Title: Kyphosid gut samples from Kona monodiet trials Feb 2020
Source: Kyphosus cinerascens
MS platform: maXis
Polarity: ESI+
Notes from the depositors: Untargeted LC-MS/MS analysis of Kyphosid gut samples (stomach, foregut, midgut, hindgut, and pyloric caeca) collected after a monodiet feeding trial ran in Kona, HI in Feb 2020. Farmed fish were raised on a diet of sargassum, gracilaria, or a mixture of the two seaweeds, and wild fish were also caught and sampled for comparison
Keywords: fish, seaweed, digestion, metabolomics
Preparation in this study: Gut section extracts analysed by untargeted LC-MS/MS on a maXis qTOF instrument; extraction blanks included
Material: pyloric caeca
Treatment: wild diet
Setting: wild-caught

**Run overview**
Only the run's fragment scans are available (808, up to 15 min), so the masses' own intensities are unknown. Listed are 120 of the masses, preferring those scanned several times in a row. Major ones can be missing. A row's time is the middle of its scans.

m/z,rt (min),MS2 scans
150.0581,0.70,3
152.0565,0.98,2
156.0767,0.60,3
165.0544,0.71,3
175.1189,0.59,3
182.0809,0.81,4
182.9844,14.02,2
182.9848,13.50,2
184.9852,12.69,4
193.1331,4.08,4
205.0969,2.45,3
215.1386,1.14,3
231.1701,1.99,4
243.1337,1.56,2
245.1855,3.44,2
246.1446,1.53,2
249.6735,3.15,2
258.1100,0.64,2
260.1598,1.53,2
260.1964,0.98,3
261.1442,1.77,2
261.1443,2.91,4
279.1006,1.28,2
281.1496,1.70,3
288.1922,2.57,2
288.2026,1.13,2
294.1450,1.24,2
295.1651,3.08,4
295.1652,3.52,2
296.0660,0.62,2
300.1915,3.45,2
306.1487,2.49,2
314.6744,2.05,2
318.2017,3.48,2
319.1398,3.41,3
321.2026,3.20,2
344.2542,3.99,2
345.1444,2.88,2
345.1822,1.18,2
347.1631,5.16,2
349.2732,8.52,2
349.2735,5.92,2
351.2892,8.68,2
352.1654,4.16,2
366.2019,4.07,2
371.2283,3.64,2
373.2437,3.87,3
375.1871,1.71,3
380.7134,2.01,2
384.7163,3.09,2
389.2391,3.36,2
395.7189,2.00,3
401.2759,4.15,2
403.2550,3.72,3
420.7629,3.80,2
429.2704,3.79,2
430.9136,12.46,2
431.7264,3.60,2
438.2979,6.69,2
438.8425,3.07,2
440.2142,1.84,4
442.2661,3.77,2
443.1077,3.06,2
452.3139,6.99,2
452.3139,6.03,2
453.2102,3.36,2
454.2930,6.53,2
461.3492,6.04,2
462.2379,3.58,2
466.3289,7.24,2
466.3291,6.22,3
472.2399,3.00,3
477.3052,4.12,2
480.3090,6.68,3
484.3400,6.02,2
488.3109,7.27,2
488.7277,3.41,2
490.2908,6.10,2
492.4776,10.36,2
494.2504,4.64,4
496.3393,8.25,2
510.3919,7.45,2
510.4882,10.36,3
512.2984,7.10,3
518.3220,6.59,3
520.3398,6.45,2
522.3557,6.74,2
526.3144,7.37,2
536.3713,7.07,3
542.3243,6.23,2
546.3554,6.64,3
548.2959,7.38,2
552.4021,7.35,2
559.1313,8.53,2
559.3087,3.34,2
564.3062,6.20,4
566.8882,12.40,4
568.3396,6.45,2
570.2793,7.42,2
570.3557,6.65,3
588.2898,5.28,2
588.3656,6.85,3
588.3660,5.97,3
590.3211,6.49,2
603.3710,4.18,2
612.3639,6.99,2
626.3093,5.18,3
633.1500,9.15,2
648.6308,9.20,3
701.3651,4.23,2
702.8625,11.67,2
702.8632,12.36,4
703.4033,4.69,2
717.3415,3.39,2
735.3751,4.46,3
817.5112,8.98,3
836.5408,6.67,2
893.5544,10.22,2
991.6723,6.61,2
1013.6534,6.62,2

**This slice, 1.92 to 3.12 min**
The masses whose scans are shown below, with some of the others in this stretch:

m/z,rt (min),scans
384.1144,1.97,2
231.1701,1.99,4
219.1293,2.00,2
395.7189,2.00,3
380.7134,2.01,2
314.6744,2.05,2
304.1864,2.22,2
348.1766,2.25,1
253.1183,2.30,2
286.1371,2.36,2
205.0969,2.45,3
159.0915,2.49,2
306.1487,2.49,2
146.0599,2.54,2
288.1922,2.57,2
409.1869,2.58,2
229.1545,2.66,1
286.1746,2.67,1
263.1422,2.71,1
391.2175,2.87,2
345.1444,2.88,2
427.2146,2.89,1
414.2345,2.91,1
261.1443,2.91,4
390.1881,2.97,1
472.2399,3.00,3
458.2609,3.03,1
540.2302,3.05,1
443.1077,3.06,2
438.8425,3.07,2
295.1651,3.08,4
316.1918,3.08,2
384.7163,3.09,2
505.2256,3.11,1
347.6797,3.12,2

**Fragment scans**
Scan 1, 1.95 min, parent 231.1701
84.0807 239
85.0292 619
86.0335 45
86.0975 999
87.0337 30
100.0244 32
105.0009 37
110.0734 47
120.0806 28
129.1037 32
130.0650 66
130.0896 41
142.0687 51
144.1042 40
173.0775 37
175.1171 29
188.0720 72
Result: Best ion formula, uncertain: C11H23N2O3+. This spectrum alone may not be enough to confirm it.
Assigned peaks:
- 84.0807 C5H10N+
- 85.0292 C4H5O2+
- 86.0975 C5H12N+

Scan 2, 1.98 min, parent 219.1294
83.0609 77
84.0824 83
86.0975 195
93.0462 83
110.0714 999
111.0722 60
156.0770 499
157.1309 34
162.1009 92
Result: Low-mass fragments fit 83.0609 C4H7N2+.

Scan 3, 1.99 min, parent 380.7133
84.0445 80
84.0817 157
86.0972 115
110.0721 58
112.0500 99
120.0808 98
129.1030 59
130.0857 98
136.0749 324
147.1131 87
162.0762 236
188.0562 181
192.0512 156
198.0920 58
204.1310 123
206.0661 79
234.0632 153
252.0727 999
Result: Low-mass fragments fit 162.0762 C6H12NO4+, 147.1131 C6H15N2O2+, 86.0972 C5H12N+, 84.0445 C4H6NO+.

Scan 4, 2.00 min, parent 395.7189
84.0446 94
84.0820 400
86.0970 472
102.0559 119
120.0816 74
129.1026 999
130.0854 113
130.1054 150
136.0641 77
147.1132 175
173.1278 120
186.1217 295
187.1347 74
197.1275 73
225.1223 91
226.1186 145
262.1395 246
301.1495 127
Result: Low-mass fragments fit 147.1132 C6H15N2O2+, 86.0970 C5H12N+, 84.0446 C4H6NO+.

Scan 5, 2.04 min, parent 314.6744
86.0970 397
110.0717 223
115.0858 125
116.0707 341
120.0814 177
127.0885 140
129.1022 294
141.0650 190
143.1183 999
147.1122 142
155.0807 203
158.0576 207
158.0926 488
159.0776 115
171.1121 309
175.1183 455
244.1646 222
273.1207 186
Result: Low-mass fragments fit 110.0717 C5H8N3+, 86.0970 C5H12N+.

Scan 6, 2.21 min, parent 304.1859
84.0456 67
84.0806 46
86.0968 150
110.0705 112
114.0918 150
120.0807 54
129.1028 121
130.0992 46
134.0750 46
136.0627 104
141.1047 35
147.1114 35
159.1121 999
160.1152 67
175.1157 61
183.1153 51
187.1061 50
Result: C13H26N3O5+; most likely C13H25N3O5 as [M+H]+. No structure assigned. A better scan would help confirm this.
Assigned peaks:
- 84.0806 C5H10N+
- 86.0968 C5H12N+
- 110.0705 C5H8N3+
- 114.0918 C6H12NO+
- 136.0627 C7H8N2O+•
- 159.1121 C7H15N2O2+
Structure candidates for C13H25N3O5 [M+H]+, most likely first:
- Thr-Ile-Ala, CCC(C)C(NC(=O)C(N)C(C)O)C(=O)NC(C)C(=O)O (11%)
- Thr-Leu-Ala, CC(C)CC(NC(=O)C(N)C(C)O)C(=O)NC(C)C(=O)O (6%)
- something else (83%)

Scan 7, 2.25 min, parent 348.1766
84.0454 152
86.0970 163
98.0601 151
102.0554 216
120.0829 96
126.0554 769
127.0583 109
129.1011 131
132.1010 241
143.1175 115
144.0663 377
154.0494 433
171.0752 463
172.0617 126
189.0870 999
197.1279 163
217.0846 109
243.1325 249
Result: C14H26N3O7+; most likely C14H25N3O7 as [M+H]+. No structure assigned.
Assigned peaks:
- 84.0454 C4H6NO+
- 86.0970 C5H12N+
- 98.0601 C5H8NO+
- 102.0554 C4H8NO2+
- 126.0554 C6H8NO2+
- 143.1175 C7H15N2O+
- 144.0663 C6H10NO3+
- 154.0494 C7H8NO3+
- 189.0870 C7H13N2O4+
- 197.1279 C10H17N2O2+
- 217.0846 C11H11N3O2+•
Structure candidates for C14H25N3O7 [M+H]+, most likely first:
- Ser-Glu-Leu, CC(C)CC(NC(=O)C(CCC(=O)O)NC(=O)C(N)CO)C(=O)O (12%)
- Ser-Glu-Ile, CCC(C)C(NC(=O)C(CCC(=O)O)NC(=O)C(N)CO)C(=O)O (10%)
- something else (78%)

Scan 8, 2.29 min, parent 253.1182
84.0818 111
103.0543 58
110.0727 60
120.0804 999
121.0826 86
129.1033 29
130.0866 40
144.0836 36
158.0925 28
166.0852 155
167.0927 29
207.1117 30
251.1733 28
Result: Tentatively Ser-phe, NC(CO)C(=O)NC(Cc1ccccc1)C(=O)O or a related isomer (C12H16N2O4, [M+H]+). Likely class: Carboxylic acids and derivatives.
Assigned peaks:
- 84.0818 C5H10N+
- 103.0543 C8H7+

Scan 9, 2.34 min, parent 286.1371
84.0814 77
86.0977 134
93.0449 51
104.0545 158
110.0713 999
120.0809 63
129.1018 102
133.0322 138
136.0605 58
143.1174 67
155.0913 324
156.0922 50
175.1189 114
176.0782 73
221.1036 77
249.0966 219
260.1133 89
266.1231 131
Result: Low-mass fragments fit 110.0713 C5H8N3+, 93.0449 C5H5N2+, 84.0814 C5H10N+.

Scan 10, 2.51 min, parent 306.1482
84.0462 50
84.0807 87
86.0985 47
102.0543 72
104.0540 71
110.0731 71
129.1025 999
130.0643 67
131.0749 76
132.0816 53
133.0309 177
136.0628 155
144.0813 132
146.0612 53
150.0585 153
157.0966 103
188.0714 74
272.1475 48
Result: C12H24N3O4S+; most likely C12H23N3O4S as [M+H]+. No structure assigned.
Assigned peaks:
- 84.0807 C5H10N+
- 102.0543 C4H8NO2+
- 130.0643 C9H8N+
- 132.0816 C9H10N+
- 136.0628 C7H8N2O+•
- 144.0813 C10H10N+
- 146.0612 C9H8NO+
- 150.0585 C5H12NO2S+
- 157.0966 C7H13N2O2+
Structure candidates for C12H23N3O4S [M+H]+, most likely first:
- Gly-Val-Met, CSCCC(NC(=O)C(NC(=O)CN)C(C)C)C(=O)O (18%)
- something else (82%)

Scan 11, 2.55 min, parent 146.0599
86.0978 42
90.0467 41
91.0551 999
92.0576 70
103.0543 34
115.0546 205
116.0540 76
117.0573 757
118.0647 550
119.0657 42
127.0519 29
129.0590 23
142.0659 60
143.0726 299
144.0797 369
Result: Ion formula C9H8NO+; adduct and structure open. Likely class: Indoles and derivatives.
Assigned peaks:
- 91.0551 C7H7+
- 117.0573 C8H7N+•
- 118.0647 C8H8N+

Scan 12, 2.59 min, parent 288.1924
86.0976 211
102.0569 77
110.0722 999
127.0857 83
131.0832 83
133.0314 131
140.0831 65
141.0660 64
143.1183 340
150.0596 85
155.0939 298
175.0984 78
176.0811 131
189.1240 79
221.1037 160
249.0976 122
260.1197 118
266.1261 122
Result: Low-mass fragments fit 143.1183 C7H15N2O+, 141.0660 C6H9N2O2+.

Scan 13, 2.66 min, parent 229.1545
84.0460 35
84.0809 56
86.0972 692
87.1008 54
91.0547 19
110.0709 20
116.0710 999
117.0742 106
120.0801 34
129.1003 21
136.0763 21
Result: Tentatively H-Ile-Pro-OH, CCC(C)C(N)C(=O)N1CCCC1C(=O)O or a related isomer (C11H20N2O3, [M+H]+). Likely class: Carboxylic acids and derivatives.
Assigned peaks:
- 84.0809 C5H10N+
- 86.0972 C5H12N+
- 116.0710 C5H10NO2+
Structure candidates for C11H20N2O3 [M+H]+, most likely first:
- H-Ile-Pro-OH, CCC(C)C(N)C(=O)N1CCCC1C(=O)O (9%)
- Leucylproline, CC(C)CC(N)C(=O)N1CCCC1C(=O)O (9%)
- something else (82%)

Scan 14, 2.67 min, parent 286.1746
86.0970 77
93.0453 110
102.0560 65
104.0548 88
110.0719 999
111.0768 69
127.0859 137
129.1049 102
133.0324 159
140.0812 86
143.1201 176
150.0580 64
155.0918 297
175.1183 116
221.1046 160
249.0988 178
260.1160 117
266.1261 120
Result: Low-mass fragments fit 86.0970 C5H12N+.

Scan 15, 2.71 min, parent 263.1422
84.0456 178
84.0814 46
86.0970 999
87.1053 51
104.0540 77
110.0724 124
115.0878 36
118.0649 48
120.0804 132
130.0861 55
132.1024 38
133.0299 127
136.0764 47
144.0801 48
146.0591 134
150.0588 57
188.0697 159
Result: Best ion formula, uncertain: C11H23N2O3S+. This spectrum alone may not be enough to confirm it.
Assigned peaks:
- 84.0814 C5H10N+
- 86.0970 C5H12N+
- 118.0649 C8H8N+
- 130.0861 C6H12NO2+
- 136.0764 C8H10NO+
- 144.0801 C10H10N+
- 150.0588 C5H12NO2S+
Structure candidates for C11H22N2O3S [M+H]+, most likely first:
- Leu-met, CSCCC(NC(=O)C(N)CC(C)C)C(=O)O (12%)
- H-Ile-Met-OH, CCC(C)C(N)C(=O)NC(CCSC)C(=O)O (4%)
- something else (84%)

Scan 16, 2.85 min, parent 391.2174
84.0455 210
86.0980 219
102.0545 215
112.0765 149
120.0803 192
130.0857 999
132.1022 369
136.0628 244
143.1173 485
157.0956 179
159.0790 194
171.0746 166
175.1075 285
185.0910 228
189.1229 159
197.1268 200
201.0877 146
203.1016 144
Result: Best ion formula, uncertain: C16H31N4O7+.
Assigned peaks:
- 84.0455 C4H6NO+
- 102.0545 C4H8NO2+
- 112.0765 C6H10NO+
- 130.0857 C6H12NO2+
- 132.1022 C6H14NO2+
- 136.0628 C7H8N2O+•
- 143.1173 C7H15N2O+
- 159.0790 C9H9N3+•
- 175.1075 C7H15N2O3+
- 189.1229 C8H17N2O3+
- 201.0877 C8H13N2O4+
Structure candidates for C16H30N4O7 [M+H]+, most likely first:
- CC(C)CC(NC(=O)CNC(=O)C(NC(=O)C(N)C(C)O)C(C)O)C(=O)O (in silico) (8%)
- CCC(C)C(NC(=O)CNC(=O)C(NC(=O)C(N)C(C)O)C(C)O)C(=O)O (in silico) (5%)
- something else (87%)

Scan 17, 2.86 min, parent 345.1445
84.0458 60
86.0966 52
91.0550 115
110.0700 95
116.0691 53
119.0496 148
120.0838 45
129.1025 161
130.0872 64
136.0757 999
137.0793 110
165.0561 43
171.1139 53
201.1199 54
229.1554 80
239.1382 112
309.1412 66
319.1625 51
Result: Tentatively Tyr-Tyr, NC(Cc1ccc(O)cc1)C(=O)NC(Cc1ccc(O)cc1)C(=O)O or a related isomer (C18H20N2O5, [M+H]+). Likely class: Carboxylic acids and derivatives. A better scan would help confirm this.
Assigned peaks:
- 86.0966 C5H12N+
- 91.0550 C7H7+
- 119.0496 C8H7O+
- 130.0872 C6H12NO2+
- 136.0757 C8H10NO+
- 171.1139 C8H15N2O2+

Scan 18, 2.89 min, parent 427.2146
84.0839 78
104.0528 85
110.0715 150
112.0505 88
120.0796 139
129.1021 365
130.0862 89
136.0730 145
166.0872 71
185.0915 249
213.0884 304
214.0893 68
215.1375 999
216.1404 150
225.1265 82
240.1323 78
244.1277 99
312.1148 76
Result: Low-mass fragments fit 130.0862 C6H12NO2+, 112.0505 C4H6N3O+, 110.0715 C5H8N3+.

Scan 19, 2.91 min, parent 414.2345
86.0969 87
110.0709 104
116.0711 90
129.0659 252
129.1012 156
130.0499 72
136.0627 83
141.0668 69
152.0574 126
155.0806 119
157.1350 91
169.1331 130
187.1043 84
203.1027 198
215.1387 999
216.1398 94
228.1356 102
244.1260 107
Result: C18H32N5O6+; most likely C18H31N5O6 as [M+H]+. No structure assigned.
Assigned peaks:
- 86.0969 C5H12N+
- 110.0709 C5H8N3+
- 116.0711 C5H10NO2+
- 129.0659 C5H9N2O2+
- 130.0499 C5H8NO3+
- 136.0627 C5H6N5+
- 141.0668 C6H9N2O2+
- 152.0574 C5H6N5O+
- 155.0806 C5H9N5O+•
- 169.1331 C9H17N2O+
- 203.1027 C8H15N2O4+
- 215.1387 C10H19N2O3+
- 244.1260 C5H18N5O6+
Structure candidates for C18H31N5O6 [M+H]+, most likely first:
- CC(NC(=O)C(N)CCC(N)=O)C(=O)N1CCCC1C(=O)NC(C(=O)O)C(C)C (in silico) (8%)
- CC(N)C(=O)NC(CCC(N)=O)C(=O)N1CCCC1C(=O)NC(C(=O)O)C(C)C (in silico) (6%)
- something else (86%)

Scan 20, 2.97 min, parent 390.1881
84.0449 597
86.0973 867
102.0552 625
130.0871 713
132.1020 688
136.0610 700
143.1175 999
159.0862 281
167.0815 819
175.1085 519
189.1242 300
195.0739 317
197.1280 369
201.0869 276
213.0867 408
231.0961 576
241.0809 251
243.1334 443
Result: Low-mass fragments fit 167.0815 C8H11N2O2+, 132.1020 C6H14NO2+, 130.0871 C6H12NO2+, 102.0552 C4H8NO2+, 84.0449 C4H6NO+.

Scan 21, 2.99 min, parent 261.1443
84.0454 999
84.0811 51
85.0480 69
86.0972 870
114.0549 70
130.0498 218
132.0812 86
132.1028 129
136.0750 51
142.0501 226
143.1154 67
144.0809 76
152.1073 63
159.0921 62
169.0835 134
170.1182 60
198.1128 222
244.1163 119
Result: Likely gamma-Glutamylleucine, CC(C)CC(NC(=O)CCC(N)C(=O)O)C(=O)O or a close isomer (C11H20N2O5, [M+H]+).
Assigned peaks:
- 84.0454 C4H6NO+
- 84.0811 C5H10N+
- 86.0972 C5H12N+
- 114.0549 C5H8NO2+
- 130.0498 C5H8NO3+
- 132.0812 C9H10N+
- 132.1028 C6H14NO2+
- 136.0750 C8H10NO+
- 142.0501 C6H8NO3+
- 144.0809 C10H10N+
- 152.1073 C9H14NO+
- 159.0921 C10H11N2+
- 170.1182 C9H16NO2+
- 198.1128 C10H16NO3+
Structure candidates for C11H20N2O5 [M+H]+, most likely first:
- gamma-Glutamylleucine, CC(C)CC(NC(=O)CCC(N)C(=O)O)C(=O)O (47%)
- gamma-Glu-Ile, CCC(C)C(NC(=O)CCC(N)C(=O)O)C(=O)O (5%)
- CC(C)CC(NC(CCC(N)=O)C(=O)O)C(=O)O (4%)
- Glu-Leu, CC(C)CC(NC(=O)C(N)CCC(=O)O)C(=O)O (3%)
- something else (41%)

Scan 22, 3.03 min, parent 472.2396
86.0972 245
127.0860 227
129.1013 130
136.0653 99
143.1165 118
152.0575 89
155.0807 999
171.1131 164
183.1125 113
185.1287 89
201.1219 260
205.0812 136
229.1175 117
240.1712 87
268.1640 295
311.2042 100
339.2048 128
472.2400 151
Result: C20H34N5O8+; most likely C20H33N5O8 as [M+H]+. No structure assigned. Likely class: Polypeptides.
Assigned peaks:
- 86.0972 C5H12N+
- 127.0860 C6H11N2O+
- 152.0575 C5H6N5O+
- 155.0807 C5H9N5O+•
- 171.1131 C8H15N2O2+
- 183.1125 C9H15N2O2+
- 185.1287 C9H17N2O2+
- 229.1175 C8H15N5O3+•
- 240.1712 C12H22N3O2+
- 472.2400 C20H34N5O8+ precursor

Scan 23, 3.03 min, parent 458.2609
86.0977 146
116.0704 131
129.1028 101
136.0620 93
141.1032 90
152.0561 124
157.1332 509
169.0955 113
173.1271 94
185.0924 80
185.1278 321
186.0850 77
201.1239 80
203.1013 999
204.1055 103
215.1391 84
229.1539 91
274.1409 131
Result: C20H36N5O7+; most likely C20H35N5O7 as [M+H]+. No structure assigned. Likely class: Polypeptides.
Assigned peaks:
- 116.0704 C5H10NO2+
- 136.0620 C5H6N5+
- 141.1032 C7H13N2O+
- 157.1332 C8H17N2O+
- 169.0955 C6H11N5O+•
- 185.0924 C8H13N2O3+
- 185.1278 C9H17N2O2+
- 201.1239 C9H17N2O3+
- 215.1391 C10H19N2O3+
- 274.1409 C11H20N3O5+
Structure candidates for C20H35N5O7 [M+H]+, most likely first:
- CC(C)CC(NC(=O)C(C)N)C(=O)NC(C)C(=O)N1CCCC1C(=O)NC(CO)C(=O)O (in silico) (12%)
- CCC(C)C(NC(=O)C(C)N)C(=O)NC(C)C(=O)N1CCCC1C(=O)NC(CO)C(=O)O (in silico) (4%)
- something else (84%)

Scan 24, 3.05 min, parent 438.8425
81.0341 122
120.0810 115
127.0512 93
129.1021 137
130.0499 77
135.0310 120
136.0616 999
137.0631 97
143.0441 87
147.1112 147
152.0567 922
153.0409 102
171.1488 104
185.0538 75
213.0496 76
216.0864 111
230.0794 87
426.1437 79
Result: Low-mass fragments fit 130.0499 C5H8NO3+, 81.0341 C5H5O+.

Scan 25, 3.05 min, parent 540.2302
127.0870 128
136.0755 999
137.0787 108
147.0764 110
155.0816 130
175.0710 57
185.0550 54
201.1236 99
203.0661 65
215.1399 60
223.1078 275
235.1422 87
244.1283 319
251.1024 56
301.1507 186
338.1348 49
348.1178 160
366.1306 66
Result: Low-mass fragments fit 155.0816 C7H11N2O2+, 147.0764 C5H11N2O3+, 127.0870 C6H11N2O+.

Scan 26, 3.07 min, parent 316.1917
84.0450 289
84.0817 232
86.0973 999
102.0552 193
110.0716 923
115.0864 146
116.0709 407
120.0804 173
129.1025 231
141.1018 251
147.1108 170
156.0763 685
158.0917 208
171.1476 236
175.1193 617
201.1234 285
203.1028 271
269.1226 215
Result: Best ion formula, uncertain: C19H26NO3+. This spectrum alone may not be enough to confirm it.

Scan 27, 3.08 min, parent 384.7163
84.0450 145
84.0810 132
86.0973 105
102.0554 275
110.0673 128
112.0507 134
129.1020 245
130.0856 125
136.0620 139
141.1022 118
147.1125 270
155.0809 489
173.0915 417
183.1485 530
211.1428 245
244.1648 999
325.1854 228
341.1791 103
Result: Low-mass fragments fit 147.1125 C6H15N2O2+, 141.1022 C7H13N2O+, 136.0620 C5H6N5+, 112.0507 C4H6N3O+, 102.0554 C4H8NO2+, 84.0810 C5H10N+, 84.0450 C4H6NO+.

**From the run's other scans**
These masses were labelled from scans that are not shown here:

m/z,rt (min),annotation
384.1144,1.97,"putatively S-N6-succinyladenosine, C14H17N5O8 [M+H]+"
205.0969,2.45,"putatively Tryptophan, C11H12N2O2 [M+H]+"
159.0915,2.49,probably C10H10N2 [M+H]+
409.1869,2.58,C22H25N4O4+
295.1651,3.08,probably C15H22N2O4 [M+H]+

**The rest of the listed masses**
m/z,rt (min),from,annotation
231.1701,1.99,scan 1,tentatively C11H23N2O3+
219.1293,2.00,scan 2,no label
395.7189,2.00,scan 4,no label
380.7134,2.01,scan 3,no label
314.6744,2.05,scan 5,no label
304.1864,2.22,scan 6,probably C13H25N3O5 [M+H]+
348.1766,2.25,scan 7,probably C14H25N3O7 [M+H]+
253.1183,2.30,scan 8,"tentatively Ser-phe or an isomer, C12H16N2O4 [M+H]+"
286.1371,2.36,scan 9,no label
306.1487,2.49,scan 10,probably C12H23N3O4S [M+H]+
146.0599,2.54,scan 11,C9H8NO+
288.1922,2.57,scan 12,no label
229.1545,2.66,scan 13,"tentatively H-Ile-Pro-OH or an isomer, C11H20N2O3 [M+H]+"
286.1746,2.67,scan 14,no label
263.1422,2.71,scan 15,tentatively C11H23N2O3S+
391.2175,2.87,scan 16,tentatively C16H31N4O7+
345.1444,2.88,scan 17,"tentatively Tyr-Tyr or an isomer, C18H20N2O5 [M+H]+"
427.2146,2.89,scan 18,no label
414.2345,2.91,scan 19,probably C18H31N5O6 [M+H]+
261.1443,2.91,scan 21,"likely gamma-Glutamylleucine or an isomer, C11H20N2O5 [M+H]+"
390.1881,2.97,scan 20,no label
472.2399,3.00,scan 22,probably C20H33N5O8 [M+H]+
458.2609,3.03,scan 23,probably C20H35N5O7 [M+H]+
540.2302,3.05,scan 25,no label
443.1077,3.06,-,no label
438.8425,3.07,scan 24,no label
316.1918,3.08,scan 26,tentatively C19H26NO3+
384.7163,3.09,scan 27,no label
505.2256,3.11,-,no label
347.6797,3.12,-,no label